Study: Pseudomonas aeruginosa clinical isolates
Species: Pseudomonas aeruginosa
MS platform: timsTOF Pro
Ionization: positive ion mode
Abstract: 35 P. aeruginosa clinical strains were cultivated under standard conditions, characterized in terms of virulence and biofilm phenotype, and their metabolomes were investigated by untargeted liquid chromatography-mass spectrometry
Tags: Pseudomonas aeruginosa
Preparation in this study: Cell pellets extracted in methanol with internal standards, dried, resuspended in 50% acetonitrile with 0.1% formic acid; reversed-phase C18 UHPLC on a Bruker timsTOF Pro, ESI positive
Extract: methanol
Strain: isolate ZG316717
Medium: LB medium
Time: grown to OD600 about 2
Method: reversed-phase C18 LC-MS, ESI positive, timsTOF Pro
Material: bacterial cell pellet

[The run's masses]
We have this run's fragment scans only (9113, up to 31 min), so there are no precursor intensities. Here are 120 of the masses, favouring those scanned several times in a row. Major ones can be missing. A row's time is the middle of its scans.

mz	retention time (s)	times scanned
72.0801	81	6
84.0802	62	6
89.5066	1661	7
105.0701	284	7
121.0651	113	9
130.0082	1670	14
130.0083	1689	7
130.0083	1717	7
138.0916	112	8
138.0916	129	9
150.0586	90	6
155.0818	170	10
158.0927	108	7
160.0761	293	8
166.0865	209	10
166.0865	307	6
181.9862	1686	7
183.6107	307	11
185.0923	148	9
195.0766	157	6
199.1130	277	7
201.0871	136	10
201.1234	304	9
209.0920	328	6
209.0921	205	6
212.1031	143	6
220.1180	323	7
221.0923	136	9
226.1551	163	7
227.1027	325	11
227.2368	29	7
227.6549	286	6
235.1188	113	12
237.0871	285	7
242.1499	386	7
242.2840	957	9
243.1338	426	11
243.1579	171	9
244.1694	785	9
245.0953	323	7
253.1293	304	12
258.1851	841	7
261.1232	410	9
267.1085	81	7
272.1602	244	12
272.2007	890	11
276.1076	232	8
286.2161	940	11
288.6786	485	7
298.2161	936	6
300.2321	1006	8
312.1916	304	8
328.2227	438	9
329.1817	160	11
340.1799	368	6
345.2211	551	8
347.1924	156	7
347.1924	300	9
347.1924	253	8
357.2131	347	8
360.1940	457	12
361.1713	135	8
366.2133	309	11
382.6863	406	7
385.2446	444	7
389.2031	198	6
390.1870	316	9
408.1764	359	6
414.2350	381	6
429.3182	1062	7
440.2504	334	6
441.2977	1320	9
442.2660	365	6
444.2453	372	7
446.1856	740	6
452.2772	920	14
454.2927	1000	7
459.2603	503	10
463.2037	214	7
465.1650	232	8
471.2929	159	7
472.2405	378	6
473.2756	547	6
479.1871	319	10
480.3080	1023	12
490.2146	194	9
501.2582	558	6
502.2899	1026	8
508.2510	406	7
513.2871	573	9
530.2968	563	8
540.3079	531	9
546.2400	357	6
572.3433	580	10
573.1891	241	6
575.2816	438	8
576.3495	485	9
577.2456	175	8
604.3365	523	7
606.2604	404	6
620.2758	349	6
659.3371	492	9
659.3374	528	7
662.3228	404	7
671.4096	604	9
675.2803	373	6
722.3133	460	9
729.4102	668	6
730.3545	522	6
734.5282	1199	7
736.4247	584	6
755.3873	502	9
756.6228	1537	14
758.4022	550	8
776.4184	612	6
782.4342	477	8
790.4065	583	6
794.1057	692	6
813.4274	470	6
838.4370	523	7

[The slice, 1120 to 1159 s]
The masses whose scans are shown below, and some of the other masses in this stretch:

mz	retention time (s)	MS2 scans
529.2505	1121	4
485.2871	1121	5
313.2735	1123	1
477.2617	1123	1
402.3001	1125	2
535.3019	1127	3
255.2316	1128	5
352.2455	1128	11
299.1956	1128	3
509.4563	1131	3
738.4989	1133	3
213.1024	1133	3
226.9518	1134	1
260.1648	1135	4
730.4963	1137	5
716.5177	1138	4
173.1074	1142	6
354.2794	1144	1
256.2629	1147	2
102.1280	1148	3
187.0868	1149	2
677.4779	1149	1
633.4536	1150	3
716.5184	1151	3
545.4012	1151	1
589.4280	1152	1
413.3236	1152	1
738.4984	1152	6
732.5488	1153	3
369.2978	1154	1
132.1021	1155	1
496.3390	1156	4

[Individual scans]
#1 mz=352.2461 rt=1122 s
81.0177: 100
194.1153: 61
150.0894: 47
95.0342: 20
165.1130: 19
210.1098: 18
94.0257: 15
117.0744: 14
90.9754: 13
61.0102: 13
C18H35NNaO4+; most likely C18H35NO4 as [M+Na]+. No structure assigned. Confidence 0.71.
Structure candidates for C18H35NO4 [M+Na]+, most likely first: 19% CCCCCCCCC1OOC(CCCCCCCC(N)=O)O1 (in silico) | 81% something else
Peak assignments: 94.0257 C3H5NNaO+ | 95.0342 C2H7O4+ | 150.0894 C7H13NNaO+ | 165.1130 C7H17O4+ | 194.1153 C9H17NNaO2+ | 210.1098 C9H17NNaO3+

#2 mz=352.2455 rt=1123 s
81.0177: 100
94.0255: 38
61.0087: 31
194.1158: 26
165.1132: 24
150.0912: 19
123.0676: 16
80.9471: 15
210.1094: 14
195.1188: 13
Tentative composition C18H35NNaO4+. A better scan would help confirm this. Confidence 0.69.
Structure candidates for C18H35NO4 [M+Na]+, most likely first: 11% CCCCCCCCC1OOC(CCCCCCCC(N)=O)O1 (in silico) | 89% something else
Peak assignments: 94.0255 C3H5NNaO+ | 123.0676 C7H9NO+• | 150.0912 C9H12NO+ | 165.1132 C7H17O4+ | 194.1158 C9H17NNaO2+ | 210.1094 C9H17NNaO3+

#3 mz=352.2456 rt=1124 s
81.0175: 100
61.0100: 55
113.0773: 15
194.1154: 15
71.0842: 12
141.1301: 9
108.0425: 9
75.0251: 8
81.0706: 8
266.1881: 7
C18H35NNaO4+; most likely C18H35NO4 as [M+Na]+. No structure assigned. A better scan would help confirm this. Confidence 0.72.
Structure candidates for C18H35NO4 [M+Na]+, most likely first: 14% CCCCCCCCC1OOC(CCCCCCCC(N)=O)O1 (in silico) | 86% something else
Peak assignments: 81.0706 C6H9+ | 108.0425 C4H7NNaO+ | 194.1154 C9H17NNaO2+

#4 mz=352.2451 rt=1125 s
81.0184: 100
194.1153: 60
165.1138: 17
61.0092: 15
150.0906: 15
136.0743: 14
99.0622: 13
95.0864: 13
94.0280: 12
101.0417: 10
C18H35NNaO4+; most likely C18H35NO4 as [M+Na]+. No structure assigned. A better scan would help confirm this. Confidence 0.72.
Structure candidates for C18H35NO4 [M+Na]+, most likely first: 14% CCCCCCCCC1OOC(CCCCCCCC(N)=O)O1 (in silico) | 86% something else
Peak assignments: 94.0280 C5H4NO+ | 95.0864 C7H11+ | 136.0743 C6H11NNaO+ | 150.0906 C9H12NO+ | 194.1153 C9H17NNaO2+

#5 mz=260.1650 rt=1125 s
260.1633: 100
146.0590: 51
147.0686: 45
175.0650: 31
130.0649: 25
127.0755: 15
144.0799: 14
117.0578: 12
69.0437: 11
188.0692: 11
Ion formula C16H22NO2+; adduct and structure open. A better scan would help confirm this.

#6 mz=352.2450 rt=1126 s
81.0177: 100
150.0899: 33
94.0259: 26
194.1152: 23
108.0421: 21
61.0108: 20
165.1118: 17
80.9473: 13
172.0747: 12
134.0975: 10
Tentative composition C18H35NNaO4+. Confidence 0.57.
Peak assignments: 94.0259 C3H5NNaO+ | 108.0421 C4H7NNaO+ | 150.0899 C7H13NNaO+ | 165.1118 C7H17O4+ | 194.1152 C9H17NNaO2+

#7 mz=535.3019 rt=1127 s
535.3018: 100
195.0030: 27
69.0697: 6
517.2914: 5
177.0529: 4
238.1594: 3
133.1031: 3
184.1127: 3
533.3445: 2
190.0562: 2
Mass differences fit H2O to 517.2914. Fragments with one fitting formula: 69.0697 C5H9+.

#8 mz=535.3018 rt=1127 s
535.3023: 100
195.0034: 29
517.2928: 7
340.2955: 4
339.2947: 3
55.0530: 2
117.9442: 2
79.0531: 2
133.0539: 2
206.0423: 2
Tentative composition C24H49NaO9P+.
Peak assignments: 195.0034 C3H9NaO6P+ | 517.2928 C24H47NaO8P+ | 535.3023 C24H49NaO9P+ precursor

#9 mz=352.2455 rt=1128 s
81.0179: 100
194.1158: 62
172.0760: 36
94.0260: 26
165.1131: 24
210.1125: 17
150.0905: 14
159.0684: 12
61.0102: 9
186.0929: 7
C18H35NNaO4+; most likely C18H35NO4 as [M+Na]+. No structure assigned. Confidence 0.74.
Structure candidates for C18H35NO4 [M+Na]+, most likely first: 19% CCCCCCCCC1OOC(CCCCCCCC(N)=O)O1 (in silico) | 81% something else
Peak assignments: 94.0260 C3H5NNaO+ | 150.0905 C9H12NO+ | 165.1131 C7H17O4+ | 194.1158 C9H17NNaO2+

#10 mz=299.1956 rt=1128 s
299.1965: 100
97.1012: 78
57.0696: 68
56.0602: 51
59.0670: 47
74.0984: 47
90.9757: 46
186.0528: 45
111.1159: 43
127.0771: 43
Fragments with one fitting formula: 97.1012 C7H13+, 57.0696 C4H9+.

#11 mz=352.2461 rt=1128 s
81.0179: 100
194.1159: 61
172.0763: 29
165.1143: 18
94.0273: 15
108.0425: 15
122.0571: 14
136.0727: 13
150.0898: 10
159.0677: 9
C18H35NNaO4+; most likely C18H35NO4 as [M+Na]+. No structure assigned. Confidence 0.74.
Structure candidates for C18H35NO4 [M+Na]+, most likely first: 19% CCCCCCCCC1OOC(CCCCCCCC(N)=O)O1 (in silico) | 81% something else
Peak assignments: 94.0273 C3H5NNaO+ | 108.0425 C4H7NNaO+ | 122.0571 C5H9NNaO+ | 136.0727 C6H11NNaO+ | 150.0898 C7H13NNaO+ | 165.1143 C10H15NO+• | 194.1159 C9H17NNaO2+

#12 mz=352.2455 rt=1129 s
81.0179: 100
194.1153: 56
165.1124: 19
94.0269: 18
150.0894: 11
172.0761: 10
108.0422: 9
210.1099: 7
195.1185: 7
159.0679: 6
C18H35NNaO4+; most likely C18H35NO4 as [M+Na]+. No structure assigned. Confidence 0.76.
Structure candidates for C18H35NO4 [M+Na]+, most likely first: 19% CCCCCCCCC1OOC(CCCCCCCC(N)=O)O1 (in silico) | 81% something else
Peak assignments: 94.0269 C3H5NNaO+ | 108.0422 C4H7NNaO+ | 150.0894 C7H13NNaO+ | 165.1124 C7H17O4+ | 194.1153 C9H17NNaO2+ | 210.1099 C9H17NNaO3+

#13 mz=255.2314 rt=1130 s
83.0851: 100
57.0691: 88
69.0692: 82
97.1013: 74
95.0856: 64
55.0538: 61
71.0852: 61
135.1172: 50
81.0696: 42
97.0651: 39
Ion formula C16H31O2+; adduct and structure open. Confidence 1.00.
Peak assignments: 55.0538 C4H7+ | 57.0691 C4H9+ | 69.0692 C5H9+ | 71.0852 C5H11+ | 81.0696 C6H9+ | 83.0851 C6H11+ | 95.0856 C7H11+ | 97.0651 C6H9O+ | 97.1013 C7H13+ | 135.1172 C10H15+

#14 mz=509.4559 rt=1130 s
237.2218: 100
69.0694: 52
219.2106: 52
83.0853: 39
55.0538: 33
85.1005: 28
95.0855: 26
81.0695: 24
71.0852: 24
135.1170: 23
Ion formula C32H61O4+; adduct and structure open. Confidence 1.00.
Peak assignments: 55.0538 C4H7+ | 69.0694 C5H9+ | 71.0852 C5H11+ | 81.0695 C6H9+ | 83.0853 C6H11+ | 85.1005 C6H13+ | 95.0855 C7H11+ | 135.1170 C10H15+ | 219.2106 C16H27+ | 237.2218 C16H29O+

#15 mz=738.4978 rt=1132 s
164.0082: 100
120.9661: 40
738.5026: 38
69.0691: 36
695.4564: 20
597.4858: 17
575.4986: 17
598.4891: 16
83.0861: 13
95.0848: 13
Fragments with one fitting formula: 95.0848 C7H11+, 83.0861 C6H11+, 69.0691 C5H9+.

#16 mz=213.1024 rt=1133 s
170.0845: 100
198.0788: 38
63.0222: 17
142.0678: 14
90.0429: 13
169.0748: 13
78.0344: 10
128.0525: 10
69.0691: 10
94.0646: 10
C13H13N2O+; most likely C13H12N2O as [M+H]+. No structure assigned. Confidence 0.90.
Structure candidates for C13H12N2O [M+H]+, most likely first: 26% Harmine, COc1ccc2c(c1)[nH]c1c(C)nccc12 | 12% 6-Methoxyharman, COc1ccc2[nH]c3c(C)nccc3c2c1 | 62% something else
Peak assignments: 63.0222 C5H3+ | 69.0691 C5H9+ | 78.0344 C5H4N+ | 94.0646 C6H8N+ | 170.0845 C11H10N2+• | 198.0788 C12H10N2O+•

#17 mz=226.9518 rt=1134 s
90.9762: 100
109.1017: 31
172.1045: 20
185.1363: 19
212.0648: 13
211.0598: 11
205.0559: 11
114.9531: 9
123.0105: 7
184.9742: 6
Reads as salt cluster ion. A better scan would help confirm this. Confidence 0.95.

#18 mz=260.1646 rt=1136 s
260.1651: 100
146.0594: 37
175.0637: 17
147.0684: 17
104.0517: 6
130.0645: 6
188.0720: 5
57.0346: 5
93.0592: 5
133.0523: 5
C16H22NO2+; most likely C16H21NO2 as [M+H]+. No structure assigned. A better scan would help confirm this. Confidence 0.87.
Structure candidates for C16H21NO2 [M+H]+, most likely first: 22% 2-heptyl-3-hydroxy-4(1H)-Quinolone, CCCCCCCc1nc2ccccc2c(O)c1O | 78% something else
Peak assignments: 130.0645 C9H8N+ | 133.0523 C8H7NO+• | 146.0594 C9H8NO+ | 147.0684 C9H9NO+• | 175.0637 C10H9NO2+• | 260.1651 C16H22NO2+ precursor

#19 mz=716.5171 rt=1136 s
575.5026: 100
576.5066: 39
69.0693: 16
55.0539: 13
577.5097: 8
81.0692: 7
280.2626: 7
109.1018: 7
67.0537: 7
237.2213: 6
Fragments with one fitting formula: 109.1018 C8H13+, 81.0692 C6H9+, 69.0693 C5H9+, 67.0537 C5H7+, 55.0539 C4H7+.

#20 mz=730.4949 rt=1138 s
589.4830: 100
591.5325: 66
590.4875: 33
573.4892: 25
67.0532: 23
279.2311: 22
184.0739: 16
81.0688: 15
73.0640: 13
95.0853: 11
Fragments with one fitting formula: 95.0853 C7H11+.

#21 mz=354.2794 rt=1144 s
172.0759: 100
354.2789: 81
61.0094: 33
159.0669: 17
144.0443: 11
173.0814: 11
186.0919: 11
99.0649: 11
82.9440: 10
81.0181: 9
C24H36NO+; most likely C24H35NO as [M+H]+. No structure assigned. A better scan would help confirm this. Confidence 0.91.
Structure candidates for C24H35NO [M+H]+, most likely first: 13% CCCCCCCCC=CCCCCCc1cc(=O)c2ccccc2[nH]1 (in silico) | 87% something else
Peak assignments: 144.0443 C9H6NO+ | 172.0759 C11H10NO+ | 186.0919 C12H12NO+ | 354.2789 C24H36NO+ precursor

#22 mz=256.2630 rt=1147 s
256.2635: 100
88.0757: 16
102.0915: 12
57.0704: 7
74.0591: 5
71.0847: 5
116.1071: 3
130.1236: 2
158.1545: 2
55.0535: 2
[M+H]+ of C16H33NO; probably Palmitamide, CCCCCCCCCCCCCCCC(N)=O or a near isomer. Confidence 0.84.
Peak assignments: 55.0535 C4H7+ | 57.0704 C4H9+ | 71.0847 C5H11+ | 74.0591 C3H8NO+ | 88.0757 C4H10NO+ | 102.0915 C5H12NO+ | 116.1071 C6H14NO+ | 130.1236 C7H16NO+ | 158.1545 C9H20NO+ | 256.2635 C16H34NO+ precursor

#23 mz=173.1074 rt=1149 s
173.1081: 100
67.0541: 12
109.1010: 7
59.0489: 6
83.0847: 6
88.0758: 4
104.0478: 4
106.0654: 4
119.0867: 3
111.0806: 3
Tentative composition C11H13N2+.

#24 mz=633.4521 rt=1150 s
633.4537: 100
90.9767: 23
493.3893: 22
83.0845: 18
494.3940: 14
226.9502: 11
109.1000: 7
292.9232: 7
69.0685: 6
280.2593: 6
Not annotated.

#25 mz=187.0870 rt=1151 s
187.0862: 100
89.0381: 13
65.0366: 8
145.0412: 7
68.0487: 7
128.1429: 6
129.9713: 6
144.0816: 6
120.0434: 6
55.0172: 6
Ion formula C11H11N2O+; adduct and structure open.

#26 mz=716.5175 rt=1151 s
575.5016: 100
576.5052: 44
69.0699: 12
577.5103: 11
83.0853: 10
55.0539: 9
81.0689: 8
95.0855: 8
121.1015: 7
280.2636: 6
Tentative: PE 34:2 (C39H74NO8P, [M+H]+).
Peak assignments: 95.0855 C7H11+ | 121.1015 C9H13+ | 280.2636 C18H34NO+ | 575.5016 C37H67O4+

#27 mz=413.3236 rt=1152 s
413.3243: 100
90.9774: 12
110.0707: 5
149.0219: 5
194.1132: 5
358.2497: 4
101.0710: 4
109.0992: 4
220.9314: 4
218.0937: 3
Fragments with one fitting formula: 110.0707 C5H8N3+, 101.0710 C4H9N2O+. Commonly read as 110.0707 (histidine immonium), though other structures fit.

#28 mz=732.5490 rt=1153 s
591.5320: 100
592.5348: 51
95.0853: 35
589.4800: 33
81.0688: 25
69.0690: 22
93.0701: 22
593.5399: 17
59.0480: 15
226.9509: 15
Lipid: PE 35:1 (C40H78NO8P, [M+H]+).
Peak assignments: 69.0690 C5H9+ | 93.0701 C7H9+ | 95.0853 C7H11+ | 589.4800 C37H65O5+ | 591.5320 C38H71O4+

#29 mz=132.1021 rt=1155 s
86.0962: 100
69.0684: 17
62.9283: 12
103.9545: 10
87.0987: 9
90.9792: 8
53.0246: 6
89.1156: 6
C6H14NO2+; most likely C6H13NO2 as [M+H]+. No structure assigned. Confidence 0.96.
Structure candidates for C6H13NO2 [M+H]+, most likely first: 19% Leucine, CC(C)CC(N)C(=O)O | 13% Isoleucine, CCC(C)C(N)C(=O)O | 68% something else
Peak assignments: 86.0962 C5H12N+

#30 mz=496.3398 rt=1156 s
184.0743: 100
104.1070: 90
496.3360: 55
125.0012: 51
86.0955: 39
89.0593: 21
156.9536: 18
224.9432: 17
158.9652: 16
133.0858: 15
Fragments are those of a lysophosphatidylcholine. Mass fits LPC 16:0, C24H50NO7P, as [M+H]+.
Peak assignments: 104.1070 C5H14NO+ | 156.9536 CH2O7P+ | 184.0743 C5H15NO4P+ | 496.3360 C24H51NO7P+ precursor

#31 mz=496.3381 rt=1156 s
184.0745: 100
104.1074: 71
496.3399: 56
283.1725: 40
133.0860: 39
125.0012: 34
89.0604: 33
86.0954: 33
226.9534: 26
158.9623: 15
[M+H]+ of LPC 16:0, C24H50NO7P (rule-based lipid annotation).
Peak assignments: 104.1074 C5H14NO+ | 496.3399 C24H51NO7P+ precursor

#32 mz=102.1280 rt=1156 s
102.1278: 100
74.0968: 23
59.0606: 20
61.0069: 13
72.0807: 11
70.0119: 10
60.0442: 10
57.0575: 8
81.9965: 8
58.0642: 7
C6H16N+; most likely C6H15N as [M+H]+. No structure assigned.

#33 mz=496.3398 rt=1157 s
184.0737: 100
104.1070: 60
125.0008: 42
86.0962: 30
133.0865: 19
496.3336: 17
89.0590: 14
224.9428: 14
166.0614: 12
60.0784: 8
Level 3: LPC 16:0 | C24H50NO7P | [M+H]+.
Peak assignments: 86.0962 C5H12N+ | 104.1070 C5H14NO+ | 125.0008 C2H6O4P+ | 184.0737 C5H15NO4P+

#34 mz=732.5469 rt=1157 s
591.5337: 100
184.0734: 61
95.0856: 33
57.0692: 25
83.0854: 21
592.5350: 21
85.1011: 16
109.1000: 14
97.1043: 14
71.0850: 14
Fragments with one fitting formula: 95.0856 C7H11+, 85.1011 C6H13+, 83.0854 C6H11+, 71.0850 C5H11+, 57.0692 C4H9+.

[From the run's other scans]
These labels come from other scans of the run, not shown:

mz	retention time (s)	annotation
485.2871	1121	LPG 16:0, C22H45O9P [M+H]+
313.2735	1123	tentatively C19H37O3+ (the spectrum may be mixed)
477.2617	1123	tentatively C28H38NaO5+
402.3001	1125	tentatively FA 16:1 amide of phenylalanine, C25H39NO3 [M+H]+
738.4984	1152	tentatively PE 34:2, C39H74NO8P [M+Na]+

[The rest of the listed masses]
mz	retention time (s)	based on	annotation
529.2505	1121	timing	probably [M+2Na-H]+ of the molecule that gives 485.2871 (LPG 16:0)
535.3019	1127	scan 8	tentatively C24H49NaO9P+
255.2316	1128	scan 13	C16H31O2+
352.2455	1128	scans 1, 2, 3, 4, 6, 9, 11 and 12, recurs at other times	probably C18H35NO4 [M+Na]+ (perhaps background, or a peak's tail)
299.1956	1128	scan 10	unlabelled
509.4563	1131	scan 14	C32H61O4+
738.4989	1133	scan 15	unlabelled
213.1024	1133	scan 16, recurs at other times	probably C13H12N2O [M+H]+ (perhaps background, or a peak's tail)
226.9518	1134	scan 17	probably a salt cluster ion
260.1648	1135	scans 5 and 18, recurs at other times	probably C16H21NO2 [M+H]+ (perhaps background, or a peak's tail)
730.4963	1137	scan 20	unlabelled
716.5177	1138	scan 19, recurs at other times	unlabelled (perhaps background, or a peak's tail)
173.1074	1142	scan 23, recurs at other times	tentatively C11H13N2+ (perhaps background, or a peak's tail)
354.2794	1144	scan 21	probably C24H35NO [M+H]+
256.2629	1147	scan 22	likely Palmitamide or an isomer, C16H33NO [M+H]+, usually a lab contaminant
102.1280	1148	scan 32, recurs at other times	probably C6H15N [M+H]+ (perhaps background, or a peak's tail)
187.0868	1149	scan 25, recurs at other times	probably C11H11N2O+ (perhaps background, or a peak's tail)
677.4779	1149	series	probably a PEG-type polymer or detergent, in a series 44.026 Da apart in neutral mass
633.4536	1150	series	probably a PEG-type polymer or detergent, in a series 44.026 Da apart in neutral mass
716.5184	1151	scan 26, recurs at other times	tentatively PE 34:2 or an isomer, C39H74NO8P [M+H]+ (perhaps background, or a peak's tail)
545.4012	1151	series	probably a PEG-type polymer or detergent, in a series 44.026 Da apart in neutral mass
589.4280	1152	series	probably a PEG-type polymer or detergent, in a series 44.026 Da apart in neutral mass
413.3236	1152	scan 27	unlabelled
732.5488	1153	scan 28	PE 35:1, C40H78NO8P [M+H]+
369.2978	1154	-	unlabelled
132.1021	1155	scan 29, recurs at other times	probably C6H13NO2 [M+H]+ (perhaps background, or a peak's tail)
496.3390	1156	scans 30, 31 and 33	LPC 16:0, C24H50NO7P [M+H]+

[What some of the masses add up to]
- At 1121 s, 2 masses probably come from one molecule, LPG 16:0 (C22H45O9P): 485.2871 [M+H]+ and 529.2505 [M+2Na-H]+.